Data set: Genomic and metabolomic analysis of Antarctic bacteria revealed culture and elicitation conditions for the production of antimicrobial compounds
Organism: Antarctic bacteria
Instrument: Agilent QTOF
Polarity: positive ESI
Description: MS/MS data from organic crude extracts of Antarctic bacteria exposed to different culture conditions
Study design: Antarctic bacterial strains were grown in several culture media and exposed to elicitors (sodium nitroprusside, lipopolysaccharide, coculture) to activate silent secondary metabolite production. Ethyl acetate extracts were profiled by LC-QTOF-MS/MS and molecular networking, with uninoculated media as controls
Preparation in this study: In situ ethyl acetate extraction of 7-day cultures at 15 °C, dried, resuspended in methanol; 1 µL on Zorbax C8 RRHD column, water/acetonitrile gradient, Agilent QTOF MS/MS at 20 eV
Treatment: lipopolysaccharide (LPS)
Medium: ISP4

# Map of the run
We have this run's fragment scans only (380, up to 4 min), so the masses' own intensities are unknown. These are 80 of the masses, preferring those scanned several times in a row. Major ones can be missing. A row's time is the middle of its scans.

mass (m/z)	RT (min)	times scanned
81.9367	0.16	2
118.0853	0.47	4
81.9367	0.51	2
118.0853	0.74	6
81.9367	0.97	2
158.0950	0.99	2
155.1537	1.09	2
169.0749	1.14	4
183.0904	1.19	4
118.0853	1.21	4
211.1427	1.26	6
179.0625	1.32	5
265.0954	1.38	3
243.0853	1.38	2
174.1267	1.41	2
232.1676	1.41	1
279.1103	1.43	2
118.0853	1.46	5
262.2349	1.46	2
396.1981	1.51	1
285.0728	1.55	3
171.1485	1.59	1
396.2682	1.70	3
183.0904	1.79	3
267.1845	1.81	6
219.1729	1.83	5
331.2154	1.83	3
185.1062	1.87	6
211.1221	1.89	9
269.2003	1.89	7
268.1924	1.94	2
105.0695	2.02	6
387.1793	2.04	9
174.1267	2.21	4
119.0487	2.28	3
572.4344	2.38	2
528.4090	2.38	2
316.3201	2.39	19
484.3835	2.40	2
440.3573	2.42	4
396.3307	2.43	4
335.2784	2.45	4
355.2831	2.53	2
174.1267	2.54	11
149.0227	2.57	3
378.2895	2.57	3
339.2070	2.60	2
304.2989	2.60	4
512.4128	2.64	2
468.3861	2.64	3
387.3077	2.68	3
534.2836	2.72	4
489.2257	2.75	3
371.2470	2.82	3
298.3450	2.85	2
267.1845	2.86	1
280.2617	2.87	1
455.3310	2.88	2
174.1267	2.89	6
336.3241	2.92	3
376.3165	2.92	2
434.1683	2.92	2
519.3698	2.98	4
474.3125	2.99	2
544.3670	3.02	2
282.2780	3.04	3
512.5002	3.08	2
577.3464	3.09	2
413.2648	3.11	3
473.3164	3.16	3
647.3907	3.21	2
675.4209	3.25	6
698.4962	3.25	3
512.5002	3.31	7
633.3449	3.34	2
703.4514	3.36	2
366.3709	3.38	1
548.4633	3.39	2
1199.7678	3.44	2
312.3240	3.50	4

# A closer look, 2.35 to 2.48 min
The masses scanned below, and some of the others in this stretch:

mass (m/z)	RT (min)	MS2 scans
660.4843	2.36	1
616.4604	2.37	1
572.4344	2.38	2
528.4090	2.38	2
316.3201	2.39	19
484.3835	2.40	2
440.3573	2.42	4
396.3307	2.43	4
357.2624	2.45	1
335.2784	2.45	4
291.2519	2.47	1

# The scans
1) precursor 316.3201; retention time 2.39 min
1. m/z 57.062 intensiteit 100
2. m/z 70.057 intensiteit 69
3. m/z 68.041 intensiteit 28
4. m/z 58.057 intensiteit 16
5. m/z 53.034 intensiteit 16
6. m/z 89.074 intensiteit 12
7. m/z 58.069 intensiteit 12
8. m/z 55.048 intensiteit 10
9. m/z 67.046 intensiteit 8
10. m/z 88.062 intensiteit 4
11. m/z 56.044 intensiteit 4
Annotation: The ion is C19H42NO2+. A better scan would help confirm this. Much of the strong signal is not assigned to this ion.

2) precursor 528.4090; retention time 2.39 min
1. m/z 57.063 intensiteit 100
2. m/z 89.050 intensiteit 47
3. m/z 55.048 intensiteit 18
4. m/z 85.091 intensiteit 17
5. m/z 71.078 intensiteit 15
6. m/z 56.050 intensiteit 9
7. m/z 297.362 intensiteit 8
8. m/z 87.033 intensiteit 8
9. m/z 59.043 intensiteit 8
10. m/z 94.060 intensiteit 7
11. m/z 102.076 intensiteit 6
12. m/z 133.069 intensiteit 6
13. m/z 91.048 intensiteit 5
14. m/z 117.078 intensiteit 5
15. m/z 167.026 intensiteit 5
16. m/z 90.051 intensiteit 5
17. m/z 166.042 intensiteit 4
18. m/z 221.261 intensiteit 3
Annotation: Tentative composition C26H58NO9+. A better scan would help confirm this. Much of the strong signal is not assigned to this ion.

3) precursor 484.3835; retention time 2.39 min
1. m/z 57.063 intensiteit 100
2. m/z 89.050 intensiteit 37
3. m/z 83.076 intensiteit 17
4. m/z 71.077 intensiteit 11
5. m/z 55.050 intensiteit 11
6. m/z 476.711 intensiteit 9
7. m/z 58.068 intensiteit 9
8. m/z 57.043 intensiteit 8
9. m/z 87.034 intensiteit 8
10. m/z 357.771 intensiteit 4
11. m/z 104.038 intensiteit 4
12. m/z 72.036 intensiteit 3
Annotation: Tentative composition C24H54NO8+. A better scan would help confirm this. Much of the strong signal is not assigned to this ion.

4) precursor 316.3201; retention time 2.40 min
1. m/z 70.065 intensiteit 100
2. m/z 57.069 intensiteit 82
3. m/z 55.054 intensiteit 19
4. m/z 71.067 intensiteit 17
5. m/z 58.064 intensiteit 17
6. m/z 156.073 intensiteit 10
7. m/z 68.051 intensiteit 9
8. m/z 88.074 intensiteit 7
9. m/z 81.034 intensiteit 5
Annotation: [M+H]+ of C19H41NO2; a weak lead is 2-[2-hydroxyethyl(pentadecyl)amino]ethanol, CCCCCCCCCCCCCCCN(CCO)CCO or something close to it. Confidence 0.54.
Peak assignments: 70.065 C4H8N+; 58.064 C3H8N+; 57.069 C4H9+; 55.054 C4H7+

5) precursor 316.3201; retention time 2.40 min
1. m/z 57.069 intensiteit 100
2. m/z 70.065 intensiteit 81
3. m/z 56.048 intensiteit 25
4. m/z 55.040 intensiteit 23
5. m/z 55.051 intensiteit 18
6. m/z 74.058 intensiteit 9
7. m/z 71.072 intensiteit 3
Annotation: [M+H]+ of C19H41NO2; a weak lead is 2-[2-hydroxyethyl(pentadecyl)amino]ethanol, CCCCCCCCCCCCCCCN(CCO)CCO or something close to it. Confidence 0.55. Likely class: Organonitrogen compounds.
Peak assignments: 70.065 C4H8N+; 57.069 C4H9+; 56.048 C3H6N+

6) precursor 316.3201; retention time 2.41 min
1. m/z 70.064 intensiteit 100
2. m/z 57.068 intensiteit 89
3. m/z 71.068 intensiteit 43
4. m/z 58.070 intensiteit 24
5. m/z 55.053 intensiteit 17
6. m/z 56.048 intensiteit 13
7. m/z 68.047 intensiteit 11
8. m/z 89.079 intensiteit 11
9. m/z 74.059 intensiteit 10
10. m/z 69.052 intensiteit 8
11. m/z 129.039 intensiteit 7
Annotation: [M+H]+ of C19H41NO2; a weak lead is 2-[2-hydroxyethyl(pentadecyl)amino]ethanol, CCCCCCCCCCCCCCCN(CCO)CCO or something close to it. Confidence 0.53.
Peak assignments: 74.059 C3H8NO+; 70.064 C4H8N+; 57.068 C4H9+; 56.048 C3H6N+; 55.053 C4H7+

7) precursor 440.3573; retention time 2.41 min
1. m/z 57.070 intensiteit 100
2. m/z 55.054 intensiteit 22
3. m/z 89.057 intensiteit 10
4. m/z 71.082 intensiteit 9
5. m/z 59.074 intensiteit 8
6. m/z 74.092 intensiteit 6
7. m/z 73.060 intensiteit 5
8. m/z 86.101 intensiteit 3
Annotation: C22H50NO7+; most likely C22H46O7 as [M+NH4]+. No structure assigned. Confidence 0.83.
Possible structures for C22H46O7 [M+NH4]+ (probability): CCCCCCCCCCOCCOCCOCCOCCOCCOCCO (0.50); other (0.50)
Peak assignments: 57.070 C4H9+; 55.054 C4H7+

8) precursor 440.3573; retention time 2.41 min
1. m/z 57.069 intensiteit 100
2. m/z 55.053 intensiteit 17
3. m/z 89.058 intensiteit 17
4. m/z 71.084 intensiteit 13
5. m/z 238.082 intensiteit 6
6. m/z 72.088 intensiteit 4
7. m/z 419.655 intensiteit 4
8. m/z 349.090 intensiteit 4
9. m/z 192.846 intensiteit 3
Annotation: C22H50NO7+; most likely C22H46O7 as [M+NH4]+. No structure assigned. Confidence 0.84.
Possible structures for C22H46O7 [M+NH4]+ (probability): CCCCCCCCCCOCCOCCOCCOCCOCCOCCO (0.50); other (0.50)
Peak assignments: 89.058 C4H9O2+; 71.084 C5H11+; 57.069 C4H9+; 55.053 C4H7+

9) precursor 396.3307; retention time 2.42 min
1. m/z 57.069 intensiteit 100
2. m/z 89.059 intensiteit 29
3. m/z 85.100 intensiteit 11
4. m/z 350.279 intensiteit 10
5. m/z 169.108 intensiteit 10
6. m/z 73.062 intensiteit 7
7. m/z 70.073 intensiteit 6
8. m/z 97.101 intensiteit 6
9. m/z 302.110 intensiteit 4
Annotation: C20H46NO6+; most likely C20H42O6 as [M+NH4]+. No structure assigned. Confidence 0.73.
Possible structures for C20H42O6 [M+NH4]+ (probability): 2-[2-[2-[2-(2-decoxyethoxy)ethoxy]ethoxy]ethoxy]ethanol, CCCCCCCCCCOCCOCCOCCOCCOCCO (0.10); other (0.90)
Peak assignments: 97.101 C7H13+; 89.059 C4H9O2+; 85.100 C6H13+; 57.069 C4H9+

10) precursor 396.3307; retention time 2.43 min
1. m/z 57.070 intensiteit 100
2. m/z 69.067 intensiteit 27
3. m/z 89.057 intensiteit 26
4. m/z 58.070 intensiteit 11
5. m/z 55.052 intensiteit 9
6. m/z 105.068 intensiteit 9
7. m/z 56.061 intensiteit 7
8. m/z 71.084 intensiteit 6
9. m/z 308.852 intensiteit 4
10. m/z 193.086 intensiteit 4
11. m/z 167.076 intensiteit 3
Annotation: C20H46NO6+; most likely C20H42O6 as [M+NH4]+. No structure assigned. A better scan would help confirm this. Confidence 0.71.
Peak assignments: 105.068 C8H9+; 71.084 C5H11+; 57.070 C4H9+

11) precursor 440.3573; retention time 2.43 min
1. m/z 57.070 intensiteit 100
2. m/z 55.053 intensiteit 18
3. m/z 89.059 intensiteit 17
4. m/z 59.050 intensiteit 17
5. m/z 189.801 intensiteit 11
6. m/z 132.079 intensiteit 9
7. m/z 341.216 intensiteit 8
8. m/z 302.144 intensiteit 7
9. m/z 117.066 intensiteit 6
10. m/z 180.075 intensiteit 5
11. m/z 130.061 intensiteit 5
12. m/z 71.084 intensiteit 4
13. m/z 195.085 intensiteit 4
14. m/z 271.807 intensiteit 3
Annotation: C22H50NO7+; most likely C22H46O7 as [M+NH4]+. No structure assigned. Confidence 0.80.
Possible structures for C22H46O7 [M+NH4]+ (probability): CCCCCCCCCCOCCOCCOCCOCCOCCOCCO (0.50); other (0.50)
Peak assignments: 89.059 C4H9O2+; 59.050 C3H7O+; 57.070 C4H9+; 55.053 C4H7+

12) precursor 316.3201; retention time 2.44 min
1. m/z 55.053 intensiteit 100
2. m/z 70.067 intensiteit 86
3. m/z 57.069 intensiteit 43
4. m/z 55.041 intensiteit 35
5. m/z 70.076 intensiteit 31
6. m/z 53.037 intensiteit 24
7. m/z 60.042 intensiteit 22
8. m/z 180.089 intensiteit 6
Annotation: C19H42NO2+; most likely C19H41NO2 as [M+H]+. No structure assigned. Confidence 0.73.
Peak assignments: 57.069 C4H9+; 55.053 C4H7+

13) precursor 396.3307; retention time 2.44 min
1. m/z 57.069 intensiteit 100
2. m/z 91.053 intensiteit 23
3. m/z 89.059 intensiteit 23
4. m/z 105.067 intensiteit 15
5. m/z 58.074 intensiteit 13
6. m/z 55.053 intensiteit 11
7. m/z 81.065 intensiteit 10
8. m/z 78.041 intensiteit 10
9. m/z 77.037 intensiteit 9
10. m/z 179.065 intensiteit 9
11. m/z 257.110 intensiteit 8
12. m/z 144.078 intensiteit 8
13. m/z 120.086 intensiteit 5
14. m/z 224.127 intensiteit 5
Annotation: C20H46NO6+; most likely C20H42O6 as [M+NH4]+. No structure assigned. Confidence 0.72. Likely class: Organooxygen compounds.
Possible structures for C20H42O6 [M+NH4]+ (probability): 2-[2-[2-[2-(2-decoxyethoxy)ethoxy]ethoxy]ethoxy]ethanol, CCCCCCCCCCOCCOCCOCCOCCOCCO (0.10); other (0.90)
Peak assignments: 91.053 C7H7+; 89.059 C4H9O2+; 77.037 C6H5+; 57.069 C4H9+; 55.053 C4H7+

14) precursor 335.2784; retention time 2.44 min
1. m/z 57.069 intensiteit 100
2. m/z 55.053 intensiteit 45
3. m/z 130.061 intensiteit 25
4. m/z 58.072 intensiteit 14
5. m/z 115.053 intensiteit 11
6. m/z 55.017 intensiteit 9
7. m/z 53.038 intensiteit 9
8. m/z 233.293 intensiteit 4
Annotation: Tentative composition C18H39O5+. Confidence 0.72.
Possible structures for C18H38O5 [M+H]+ (probability): 2-[2-[2-(2-decoxyethoxy)ethoxy]ethoxy]ethanol, CCCCCCCCCCOCCOCCOCCOCCO (0.25); 2-[2-[2-[2-(8-methylnonoxy)ethoxy]ethoxy]ethoxy]ethanol, CC(C)CCCCCCCOCCOCCOCCOCCO (0.04); 2-[2-[2-[2-(3-methylnonoxy)ethoxy]ethoxy]ethoxy]ethanol, CCCCCCC(C)CCOCCOCCOCCOCCO (0.03); other (0.68)
Peak assignments: 57.069 C4H9+; 55.053 C4H7+; 55.017 C3H3O+; 53.038 C4H5+

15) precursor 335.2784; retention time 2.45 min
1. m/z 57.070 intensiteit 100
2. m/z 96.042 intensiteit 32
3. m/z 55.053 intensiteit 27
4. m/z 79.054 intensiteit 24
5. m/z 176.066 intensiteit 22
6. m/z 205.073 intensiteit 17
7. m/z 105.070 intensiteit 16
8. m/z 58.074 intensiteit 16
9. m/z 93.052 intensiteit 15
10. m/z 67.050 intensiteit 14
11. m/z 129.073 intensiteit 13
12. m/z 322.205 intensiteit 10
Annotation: C18H39O5+; most likely C18H38O5 as [M+H]+. No structure assigned. Confidence 0.92. Likely class: Organooxygen compounds. A better scan would help confirm this.
Possible structures for C18H38O5 [M+H]+ (probability): 2-[2-[2-(2-decoxyethoxy)ethoxy]ethoxy]ethanol, CCCCCCCCCCOCCOCCOCCOCCO (0.42); 2-[2-[2-[2-(3-methylnonoxy)ethoxy]ethoxy]ethoxy]ethanol, CCCCCCC(C)CCOCCOCCOCCOCCO (0.05); other (0.53)
Peak assignments: 105.070 C8H9+; 79.054 C6H7+; 57.070 C4H9+; 55.053 C4H7+

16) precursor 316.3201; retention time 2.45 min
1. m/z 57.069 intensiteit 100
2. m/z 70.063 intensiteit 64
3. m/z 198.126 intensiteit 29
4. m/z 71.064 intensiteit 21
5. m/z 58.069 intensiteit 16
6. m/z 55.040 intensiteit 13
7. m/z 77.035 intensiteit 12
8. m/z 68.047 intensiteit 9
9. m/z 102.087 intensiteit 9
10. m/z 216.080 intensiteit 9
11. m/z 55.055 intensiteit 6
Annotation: The ion is C19H42NO2+. A better scan would help confirm this. Much of the strong signal is not assigned to this ion.

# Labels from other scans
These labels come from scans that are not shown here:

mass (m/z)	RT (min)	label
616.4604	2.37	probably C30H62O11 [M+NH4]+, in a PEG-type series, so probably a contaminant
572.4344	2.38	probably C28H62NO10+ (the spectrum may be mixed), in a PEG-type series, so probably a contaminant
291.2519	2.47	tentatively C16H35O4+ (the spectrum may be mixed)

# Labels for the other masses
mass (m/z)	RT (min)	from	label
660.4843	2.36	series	likely a PEG-type polymer or detergent, one of a series 44.026 Da apart in neutral mass
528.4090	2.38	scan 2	tentatively C26H58NO9+ (the spectrum may be mixed), in a PEG-type series, so probably a contaminant
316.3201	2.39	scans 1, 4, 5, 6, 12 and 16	tentatively 2-[2-hydroxyethyl(pentadecyl)amino]ethanol or an isomer, C19H41NO2 [M+H]+, usually a lab contaminant
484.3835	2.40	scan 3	tentatively C24H54NO8+ (the spectrum may be mixed), in a PEG-type series, so probably a contaminant
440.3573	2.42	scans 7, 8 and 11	probably C22H46O7 [M+NH4]+, in a PEG-type series, so probably a contaminant
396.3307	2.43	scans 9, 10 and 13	probably C20H42O6 [M+NH4]+, in a PEG-type series, so probably a contaminant
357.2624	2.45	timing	probably [M+Na]+ of the molecule that gives 335.2784 (C18H38O5)
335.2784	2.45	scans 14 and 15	probably C18H38O5 [M+H]+

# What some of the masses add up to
- At 2.45 min, 2 masses probably come from one molecule, C18H38O5: 335.2784 [M+H]+ and 357.2624 [M+Na]+.